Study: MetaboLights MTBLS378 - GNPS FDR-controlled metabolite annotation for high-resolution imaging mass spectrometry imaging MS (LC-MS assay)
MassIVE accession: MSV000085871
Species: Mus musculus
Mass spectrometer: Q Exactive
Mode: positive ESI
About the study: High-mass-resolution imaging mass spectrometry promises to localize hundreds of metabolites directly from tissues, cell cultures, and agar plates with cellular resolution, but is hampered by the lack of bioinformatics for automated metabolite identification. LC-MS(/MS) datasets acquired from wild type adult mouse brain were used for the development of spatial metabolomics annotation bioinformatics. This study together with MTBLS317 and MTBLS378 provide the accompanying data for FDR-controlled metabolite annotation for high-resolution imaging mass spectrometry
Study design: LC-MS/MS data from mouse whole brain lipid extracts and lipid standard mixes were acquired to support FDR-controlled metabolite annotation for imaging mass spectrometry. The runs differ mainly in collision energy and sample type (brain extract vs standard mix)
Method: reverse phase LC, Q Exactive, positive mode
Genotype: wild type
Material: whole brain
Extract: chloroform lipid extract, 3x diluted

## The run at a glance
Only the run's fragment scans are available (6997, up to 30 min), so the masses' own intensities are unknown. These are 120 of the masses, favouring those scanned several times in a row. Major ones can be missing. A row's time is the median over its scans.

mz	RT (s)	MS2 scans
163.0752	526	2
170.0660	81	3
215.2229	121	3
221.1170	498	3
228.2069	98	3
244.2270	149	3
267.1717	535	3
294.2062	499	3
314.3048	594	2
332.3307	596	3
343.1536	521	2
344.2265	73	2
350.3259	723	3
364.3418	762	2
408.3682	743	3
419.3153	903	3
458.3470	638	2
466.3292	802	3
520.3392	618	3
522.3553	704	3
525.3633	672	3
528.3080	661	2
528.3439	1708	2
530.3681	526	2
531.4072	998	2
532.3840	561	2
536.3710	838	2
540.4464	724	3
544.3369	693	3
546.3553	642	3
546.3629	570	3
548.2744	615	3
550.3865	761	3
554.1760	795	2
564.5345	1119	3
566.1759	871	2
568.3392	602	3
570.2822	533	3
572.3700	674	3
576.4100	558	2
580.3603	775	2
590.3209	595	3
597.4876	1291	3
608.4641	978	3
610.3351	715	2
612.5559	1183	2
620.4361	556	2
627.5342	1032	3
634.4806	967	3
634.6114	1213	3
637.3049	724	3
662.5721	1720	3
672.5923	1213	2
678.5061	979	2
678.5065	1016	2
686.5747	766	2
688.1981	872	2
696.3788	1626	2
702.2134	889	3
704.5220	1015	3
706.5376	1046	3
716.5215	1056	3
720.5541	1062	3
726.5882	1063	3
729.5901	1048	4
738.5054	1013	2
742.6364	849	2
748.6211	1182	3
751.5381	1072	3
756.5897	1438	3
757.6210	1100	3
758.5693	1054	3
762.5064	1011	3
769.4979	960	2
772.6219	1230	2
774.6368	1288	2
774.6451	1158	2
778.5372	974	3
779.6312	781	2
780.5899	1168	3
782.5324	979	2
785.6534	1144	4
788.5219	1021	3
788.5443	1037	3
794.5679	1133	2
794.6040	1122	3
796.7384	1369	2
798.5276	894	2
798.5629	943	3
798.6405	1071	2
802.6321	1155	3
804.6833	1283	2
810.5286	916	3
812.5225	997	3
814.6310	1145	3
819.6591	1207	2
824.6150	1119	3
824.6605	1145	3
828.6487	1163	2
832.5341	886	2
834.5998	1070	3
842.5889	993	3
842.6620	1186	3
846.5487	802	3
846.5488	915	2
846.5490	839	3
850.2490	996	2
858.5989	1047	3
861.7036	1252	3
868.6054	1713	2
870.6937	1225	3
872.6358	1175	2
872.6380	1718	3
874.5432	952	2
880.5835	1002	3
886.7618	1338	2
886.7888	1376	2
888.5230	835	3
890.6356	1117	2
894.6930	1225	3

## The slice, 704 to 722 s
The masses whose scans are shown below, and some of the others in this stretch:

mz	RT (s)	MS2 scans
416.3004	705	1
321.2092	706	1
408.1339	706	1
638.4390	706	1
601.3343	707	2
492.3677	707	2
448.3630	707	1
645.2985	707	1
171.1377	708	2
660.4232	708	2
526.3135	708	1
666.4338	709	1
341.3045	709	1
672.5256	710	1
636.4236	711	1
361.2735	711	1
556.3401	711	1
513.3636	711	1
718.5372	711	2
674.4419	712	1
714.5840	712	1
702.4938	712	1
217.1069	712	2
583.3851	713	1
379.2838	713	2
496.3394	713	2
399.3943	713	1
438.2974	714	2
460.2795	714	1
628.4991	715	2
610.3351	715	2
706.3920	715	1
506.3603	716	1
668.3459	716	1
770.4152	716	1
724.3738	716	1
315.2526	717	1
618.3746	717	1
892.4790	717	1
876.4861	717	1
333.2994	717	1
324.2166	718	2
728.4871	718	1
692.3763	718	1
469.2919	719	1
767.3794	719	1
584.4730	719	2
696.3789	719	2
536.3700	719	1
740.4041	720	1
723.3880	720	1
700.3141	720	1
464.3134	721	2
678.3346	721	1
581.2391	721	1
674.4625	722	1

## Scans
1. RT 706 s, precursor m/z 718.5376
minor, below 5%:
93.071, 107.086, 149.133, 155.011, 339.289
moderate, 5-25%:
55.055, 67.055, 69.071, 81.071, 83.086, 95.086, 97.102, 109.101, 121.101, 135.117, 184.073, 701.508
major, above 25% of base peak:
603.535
Ion formula C39H77NO8P+; adduct and structure open. Confidence 0.99.
Peaks: 155.011: C3H8O5P+; 149.133: C11H17+; 135.117: C10H15+; 121.101: C9H13+; 109.101: C8H13+; 107.086: C8H11+; 97.102: C7H13+; 95.086: C7H11+; 93.071: C7H9+; 83.086: C6H11+; 81.071: C6H9+; 69.071: C5H9+; 67.055: C5H7+; 55.055: C4H7+

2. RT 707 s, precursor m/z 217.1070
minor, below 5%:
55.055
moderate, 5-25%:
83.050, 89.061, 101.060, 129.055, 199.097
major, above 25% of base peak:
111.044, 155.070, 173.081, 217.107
Ion formula C10H17O5+; adduct and structure open. Confidence 0.99.
Peaks: 217.107: precursor; 199.097: C10H15O4+ loss of H2O; 173.081: C8H13O4+ loss of C2H4O; 155.070: C8H11O3+ loss of C2H6O2; 129.055: C6H9O3+ loss of C4H8O2; 111.044: C6H7O2+; 101.060: C5H9O2+; 89.061: C4H9O2+; 83.050: C5H7O+; 55.055: C4H7+

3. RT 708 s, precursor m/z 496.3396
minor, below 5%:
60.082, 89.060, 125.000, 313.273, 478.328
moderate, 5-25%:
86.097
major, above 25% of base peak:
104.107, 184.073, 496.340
[M+H]+ of LPC 16:0, C24H50NO7P (rule-based lipid annotation). The spectrum gives chain length, not branching or attachment site.
Peaks: 496.340: precursor; 125.000: C2H6O4P+; 104.107: C5H14NO+; 86.097: C5H12N+; 60.082: C3H10N+

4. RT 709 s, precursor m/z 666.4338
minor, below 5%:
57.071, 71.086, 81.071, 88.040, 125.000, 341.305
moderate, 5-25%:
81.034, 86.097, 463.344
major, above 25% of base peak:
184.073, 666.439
Tentatively the lipid PC 25:1;O2 (C33H64NO10P, [M+H]+). Confidence 0.67.
Peaks: 666.439: precursor; 86.097: C5H12N+; 81.034: C5H5O+

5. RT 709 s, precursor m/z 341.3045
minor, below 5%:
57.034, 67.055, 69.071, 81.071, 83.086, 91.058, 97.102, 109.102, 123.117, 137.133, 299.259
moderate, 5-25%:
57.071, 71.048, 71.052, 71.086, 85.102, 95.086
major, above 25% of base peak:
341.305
Ion formula C21H41O3+; adduct and structure open. Confidence 1.00. Class: Glycerolipids. May be an in-source fragment.
Peaks: 341.305: precursor; 299.259: C18H35O3+ loss of C3H6; 137.133: C10H17+; 123.117: C9H15+; 109.102: C8H13+; 97.102: C7H13+; 95.086: C7H11+; 85.102: C6H13+; 83.086: C6H11+; 81.071: C6H9+; 71.086: C5H11+; 69.071: C5H9+; 67.055: C5H7+; 57.071: C4H9+; 57.034: C3H5O+

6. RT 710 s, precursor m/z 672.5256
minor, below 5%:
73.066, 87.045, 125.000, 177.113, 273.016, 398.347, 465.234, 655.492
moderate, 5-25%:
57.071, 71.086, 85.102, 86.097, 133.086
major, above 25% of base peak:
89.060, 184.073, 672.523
By mass alone: 89.060 C4H9O2+, 87.045 C4H7O2+, 86.097 C5H12N+, 85.102 C6H13+, 71.086 C5H11+, 57.071 C4H9+.

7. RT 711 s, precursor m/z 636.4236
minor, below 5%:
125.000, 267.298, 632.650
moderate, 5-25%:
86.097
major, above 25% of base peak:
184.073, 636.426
Likely formula C32H62NO9P ([M+H]+, ion C32H63NO9P+). Confidence 0.85.
Peaks: 636.426: precursor; 86.097: C5H12N+

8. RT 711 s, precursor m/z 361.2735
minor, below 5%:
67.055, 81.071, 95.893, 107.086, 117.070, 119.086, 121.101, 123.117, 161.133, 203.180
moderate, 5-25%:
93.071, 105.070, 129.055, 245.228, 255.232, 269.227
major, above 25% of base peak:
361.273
Ion formula C23H37O3+; adduct and structure open. Confidence 1.00.
Peaks: 361.273: precursor; 269.227: C20H29+ loss of C3H8O3; 255.232: C16H31O2+; 245.228: C18H29+; 203.180: C15H23+; 161.133: C12H17+; 129.055: C6H9O3+; 123.117: C9H15+; 121.101: C9H13+; 119.086: C9H11+; 117.070: C9H9+; 107.086: C8H11+; 105.070: C8H9+; 93.071: C7H9+; 81.071: C6H9+; 67.055: C5H7+

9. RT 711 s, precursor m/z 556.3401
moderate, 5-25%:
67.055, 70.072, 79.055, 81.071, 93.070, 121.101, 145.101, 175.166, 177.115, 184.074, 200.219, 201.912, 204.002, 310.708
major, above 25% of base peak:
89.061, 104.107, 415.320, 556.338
Formula only (level 4): ion C29H51NO7P+; adduct uncertain.
Peaks: 556.338: precursor; 145.101: C11H13+; 121.101: C9H13+; 104.107: C5H14NO+; 93.070: C7H9+; 81.071: C6H9+; 79.055: C6H7+; 67.055: C5H7+

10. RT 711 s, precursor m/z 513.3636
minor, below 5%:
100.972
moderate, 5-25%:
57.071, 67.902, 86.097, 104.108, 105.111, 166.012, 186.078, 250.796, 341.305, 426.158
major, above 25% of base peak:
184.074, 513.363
By mass alone: 104.108 C5H14NO+, 86.097 C5H12N+.

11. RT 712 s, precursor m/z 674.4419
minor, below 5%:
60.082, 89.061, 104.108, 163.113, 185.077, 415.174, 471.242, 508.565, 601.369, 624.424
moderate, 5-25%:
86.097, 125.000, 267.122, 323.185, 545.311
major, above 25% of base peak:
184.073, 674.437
Best ion formula, uncertain: C35H65NO9P+. Confidence 0.84. Class: Glycerophospholipids.
Peaks: 674.437: precursor; 125.000: C2H6O4P+; 86.097: C5H12N+

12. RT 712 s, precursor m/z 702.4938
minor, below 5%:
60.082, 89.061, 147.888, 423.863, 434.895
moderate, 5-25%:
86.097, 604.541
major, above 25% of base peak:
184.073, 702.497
By mass alone: 89.061 C4H9O2+, 86.097 C5H12N+. Ranked ion formulas (unconfirmed): C41H68NO8+, score 0.32.

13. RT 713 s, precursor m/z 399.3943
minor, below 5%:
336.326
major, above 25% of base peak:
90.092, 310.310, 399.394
Ion formula C24H51N2O2+; adduct and structure open.

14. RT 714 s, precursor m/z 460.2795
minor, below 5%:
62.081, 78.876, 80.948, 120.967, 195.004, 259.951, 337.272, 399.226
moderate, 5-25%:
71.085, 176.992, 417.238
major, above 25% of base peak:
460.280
Ion formula C21H44NNaO6P+; adduct and structure open. This ion alone may not settle the call. Confidence 0.96.
Peaks: 460.280: precursor; 337.272: C19H38NaO3+; 195.004: C3H9NaO6P+; 176.992: C3H7NaO5P+; 71.085: C5H11+

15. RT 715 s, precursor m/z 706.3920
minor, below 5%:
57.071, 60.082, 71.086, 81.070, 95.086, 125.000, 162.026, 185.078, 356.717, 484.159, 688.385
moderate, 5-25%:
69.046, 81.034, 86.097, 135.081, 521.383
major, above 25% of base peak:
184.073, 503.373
Likely formula C34H60NO12P ([M+H]+, ion C34H61NO12P+). Confidence 0.74.
Peaks: 688.385: C34H59NO11P+ loss of H2O; 503.373: C31H51O5+; 135.081: C9H11O+; 125.000: C2H6O4P+; 95.086: C7H11+; 86.097: C5H12N+; 81.034: C5H5O+

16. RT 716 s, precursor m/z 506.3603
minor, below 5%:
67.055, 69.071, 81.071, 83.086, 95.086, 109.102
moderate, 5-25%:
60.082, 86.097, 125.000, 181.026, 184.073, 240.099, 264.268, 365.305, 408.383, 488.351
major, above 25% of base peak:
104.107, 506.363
Probably LPC O-18:2, C26H52NO6P, as [M+H]+. Confidence 0.74.
Peaks: 506.363: precursor; 488.351: C26H51NO5P+ loss of H2O; 181.026: C5H10O5P+; 125.000: C2H6O4P+; 109.102: C8H13+; 104.107: C5H14NO+; 95.086: C7H11+; 86.097: C5H12N+; 83.086: C6H11+; 81.071: C6H9+; 69.071: C5H9+; 67.055: C5H7+; 60.082: C3H10N+

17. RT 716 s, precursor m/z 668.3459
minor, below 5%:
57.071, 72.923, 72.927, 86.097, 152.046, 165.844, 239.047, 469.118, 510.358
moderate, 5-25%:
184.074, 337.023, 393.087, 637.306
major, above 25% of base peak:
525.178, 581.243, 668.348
Precursor loses CH5N to 637.306. By mass alone: 152.046 C6H6N3O2+, 86.097 C5H12N+, 57.071 C4H9+.

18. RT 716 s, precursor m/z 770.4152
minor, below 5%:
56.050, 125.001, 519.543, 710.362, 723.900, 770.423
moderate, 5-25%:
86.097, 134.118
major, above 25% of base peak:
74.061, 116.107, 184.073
By mass alone: 134.118 C6H16NO2+, 116.107 C6H14NO+, 86.097 C5H12N+, 74.061 C3H8NO+.

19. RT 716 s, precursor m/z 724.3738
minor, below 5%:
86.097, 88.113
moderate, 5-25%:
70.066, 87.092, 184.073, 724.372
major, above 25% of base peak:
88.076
By mass alone: 88.076 C4H10NO+, 87.092 C4H11N2+, 70.066 C4H8N+.

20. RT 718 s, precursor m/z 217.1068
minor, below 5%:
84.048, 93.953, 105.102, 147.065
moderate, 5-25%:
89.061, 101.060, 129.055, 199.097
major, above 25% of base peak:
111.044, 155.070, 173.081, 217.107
Ion formula C10H17O5+; adduct and structure open. This scan alone may not settle the call. Confidence 0.97.
Peaks: 217.107: precursor; 199.097: C10H15O4+ loss of H2O; 173.081: C8H13O4+ loss of C2H4O; 155.070: C8H11O3+ loss of C2H6O2; 129.055: C6H9O3+ loss of C4H8O2; 111.044: C6H7O2+; 101.060: C5H9O2+; 89.061: C4H9O2+

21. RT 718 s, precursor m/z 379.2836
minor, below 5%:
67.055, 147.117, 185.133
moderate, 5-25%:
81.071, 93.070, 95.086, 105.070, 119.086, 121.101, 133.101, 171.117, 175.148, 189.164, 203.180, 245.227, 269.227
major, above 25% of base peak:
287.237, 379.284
Ion formula C23H39O4+; adduct and structure open. Confidence 1.00.
Peaks: 379.284: precursor; 269.227: C20H29+; 245.227: C18H29+; 203.180: C15H23+; 189.164: C14H21+; 185.133: C14H17+; 175.148: C13H19+; 171.117: C13H15+; 147.117: C11H15+; 133.101: C10H13+; 121.101: C9H13+; 119.086: C9H11+; 105.070: C8H9+; 95.086: C7H11+; 93.070: C7H9+; 81.071: C6H9+; 67.055: C5H7+

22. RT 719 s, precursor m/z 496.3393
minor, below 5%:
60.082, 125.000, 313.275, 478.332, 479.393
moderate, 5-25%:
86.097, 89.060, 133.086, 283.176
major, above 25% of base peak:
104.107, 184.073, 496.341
lysophosphatidylcholine; LPC 16:0; C24H50NO7P; [M+H]+.
Peaks: 496.341: precursor; 125.000: C2H6O4P+; 104.107: C5H14NO+; 86.097: C5H12N+; 60.082: C3H10N+

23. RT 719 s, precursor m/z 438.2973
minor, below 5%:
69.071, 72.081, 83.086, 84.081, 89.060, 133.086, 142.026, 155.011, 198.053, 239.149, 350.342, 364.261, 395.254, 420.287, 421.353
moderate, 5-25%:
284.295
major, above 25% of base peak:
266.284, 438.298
C21H44NO6P, seen as [M+H]+: LPE O-16:1. The chain is known only by its carbons and double bonds.
Peaks: 438.298: precursor; 420.287: C21H43NO5P+ loss of H2O; 266.284: C18H36N+; 198.053: C5H13NO5P+; 155.011: C3H8O5P+; 142.026: C2H9NO4P+; 84.081: C5H10N+; 83.086: C6H11+

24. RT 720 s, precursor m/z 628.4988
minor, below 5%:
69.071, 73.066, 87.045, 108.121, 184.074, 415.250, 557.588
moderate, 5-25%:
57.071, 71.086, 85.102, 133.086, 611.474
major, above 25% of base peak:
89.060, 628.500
Level 3: related to the [M+NH4]+ ion of Polidocanol, CCCCCCCCCCCCOCCOCCOCCOCCOCCOCCOCCOCCOCCO, with +C2H4 (+28.0313 Da). That gives C32H66O10 ([M+NH4]+). Treat the relationship as a lead only.
Peaks: 628.500: precursor; 611.474: C32H67O10+ loss of NH3; 133.086: C6H13O3+; 89.060: C4H9O2+; 87.045: C4H7O2+; 85.102: C6H13+; 73.066: C4H9O+; 71.086: C5H11+; 69.071: C5H9+; 57.071: C4H9+

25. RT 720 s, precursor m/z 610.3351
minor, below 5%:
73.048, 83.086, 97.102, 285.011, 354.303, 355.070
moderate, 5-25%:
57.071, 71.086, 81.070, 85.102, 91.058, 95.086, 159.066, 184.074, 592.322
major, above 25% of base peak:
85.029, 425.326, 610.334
Ion formula C28H53NO11P+; adduct and structure open. Confidence 0.98. Class: Glycerophospholipids.
Peaks: 610.334: precursor; 425.326: C25H45O5+; 159.066: C7H11O4+; 97.102: C7H13+; 95.086: C7H11+; 85.102: C6H13+; 85.029: C4H5O2+; 83.086: C6H11+; 81.070: C6H9+; 71.086: C5H11+; 57.071: C4H9+

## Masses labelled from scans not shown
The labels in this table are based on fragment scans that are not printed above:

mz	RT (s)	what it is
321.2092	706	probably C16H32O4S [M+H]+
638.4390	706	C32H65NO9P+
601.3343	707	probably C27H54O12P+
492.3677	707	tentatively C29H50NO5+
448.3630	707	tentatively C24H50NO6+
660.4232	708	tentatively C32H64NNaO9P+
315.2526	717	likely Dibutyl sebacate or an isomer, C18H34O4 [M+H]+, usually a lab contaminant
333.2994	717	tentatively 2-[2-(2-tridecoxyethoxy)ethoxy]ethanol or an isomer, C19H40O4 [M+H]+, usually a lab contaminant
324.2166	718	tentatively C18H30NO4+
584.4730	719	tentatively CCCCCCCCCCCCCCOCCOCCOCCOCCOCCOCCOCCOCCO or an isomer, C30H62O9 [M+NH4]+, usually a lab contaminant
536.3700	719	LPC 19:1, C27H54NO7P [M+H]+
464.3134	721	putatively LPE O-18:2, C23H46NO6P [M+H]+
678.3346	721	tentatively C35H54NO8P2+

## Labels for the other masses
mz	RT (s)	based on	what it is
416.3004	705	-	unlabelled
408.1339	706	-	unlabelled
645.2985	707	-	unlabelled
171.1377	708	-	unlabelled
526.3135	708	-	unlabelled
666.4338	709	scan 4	tentatively PC 25:1;O2, C33H64NO10P [M+H]+
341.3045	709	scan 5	C21H41O3+
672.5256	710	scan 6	unlabelled
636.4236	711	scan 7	probably C32H62NO9P [M+H]+
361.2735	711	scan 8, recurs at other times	C23H37O3+ (perhaps background, or a peak's tail)
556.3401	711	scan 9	C29H51NO7P+
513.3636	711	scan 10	unlabelled
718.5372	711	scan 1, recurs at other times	C39H77NO8P+ (perhaps background, or a peak's tail)
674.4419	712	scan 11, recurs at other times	tentatively C35H65NO9P+ (perhaps background, or a peak's tail)
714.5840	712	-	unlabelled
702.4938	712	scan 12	unlabelled
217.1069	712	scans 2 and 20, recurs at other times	C10H17O5+ (perhaps background, or a peak's tail)
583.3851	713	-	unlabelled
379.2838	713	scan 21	C23H39O4+
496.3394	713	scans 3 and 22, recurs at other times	LPC 16:0, C24H50NO7P [M+H]+ (perhaps background, or a peak's tail)
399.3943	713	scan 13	probably C24H51N2O2+
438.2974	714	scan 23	putatively LPE O-16:1, C21H44NO6P [M+H]+
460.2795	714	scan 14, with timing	probably [M+Na]+ of the molecule that gives 438.2974 (putatively LPE O-16:1)
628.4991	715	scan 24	probably C32H66O10 [M+NH4]+
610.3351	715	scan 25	C28H53NO11P+
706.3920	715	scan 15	probably C34H60NO12P [M+H]+
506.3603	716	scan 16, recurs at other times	likely LPC O-18:2, C26H52NO6P [M+H]+ (perhaps background, or a peak's tail)
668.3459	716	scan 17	unlabelled
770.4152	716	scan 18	unlabelled
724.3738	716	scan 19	unlabelled
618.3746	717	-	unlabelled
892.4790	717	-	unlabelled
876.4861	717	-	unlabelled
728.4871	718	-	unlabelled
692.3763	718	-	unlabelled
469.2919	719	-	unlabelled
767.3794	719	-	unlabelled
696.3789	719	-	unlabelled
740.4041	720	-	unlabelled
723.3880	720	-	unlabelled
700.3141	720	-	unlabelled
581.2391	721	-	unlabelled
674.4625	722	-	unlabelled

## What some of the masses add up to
- At 714 s, 2 masses probably come from one molecule, putatively LPE O-16:1 (C21H44NO6P): 438.2974 [M+H]+ and 460.2795 [M+Na]+.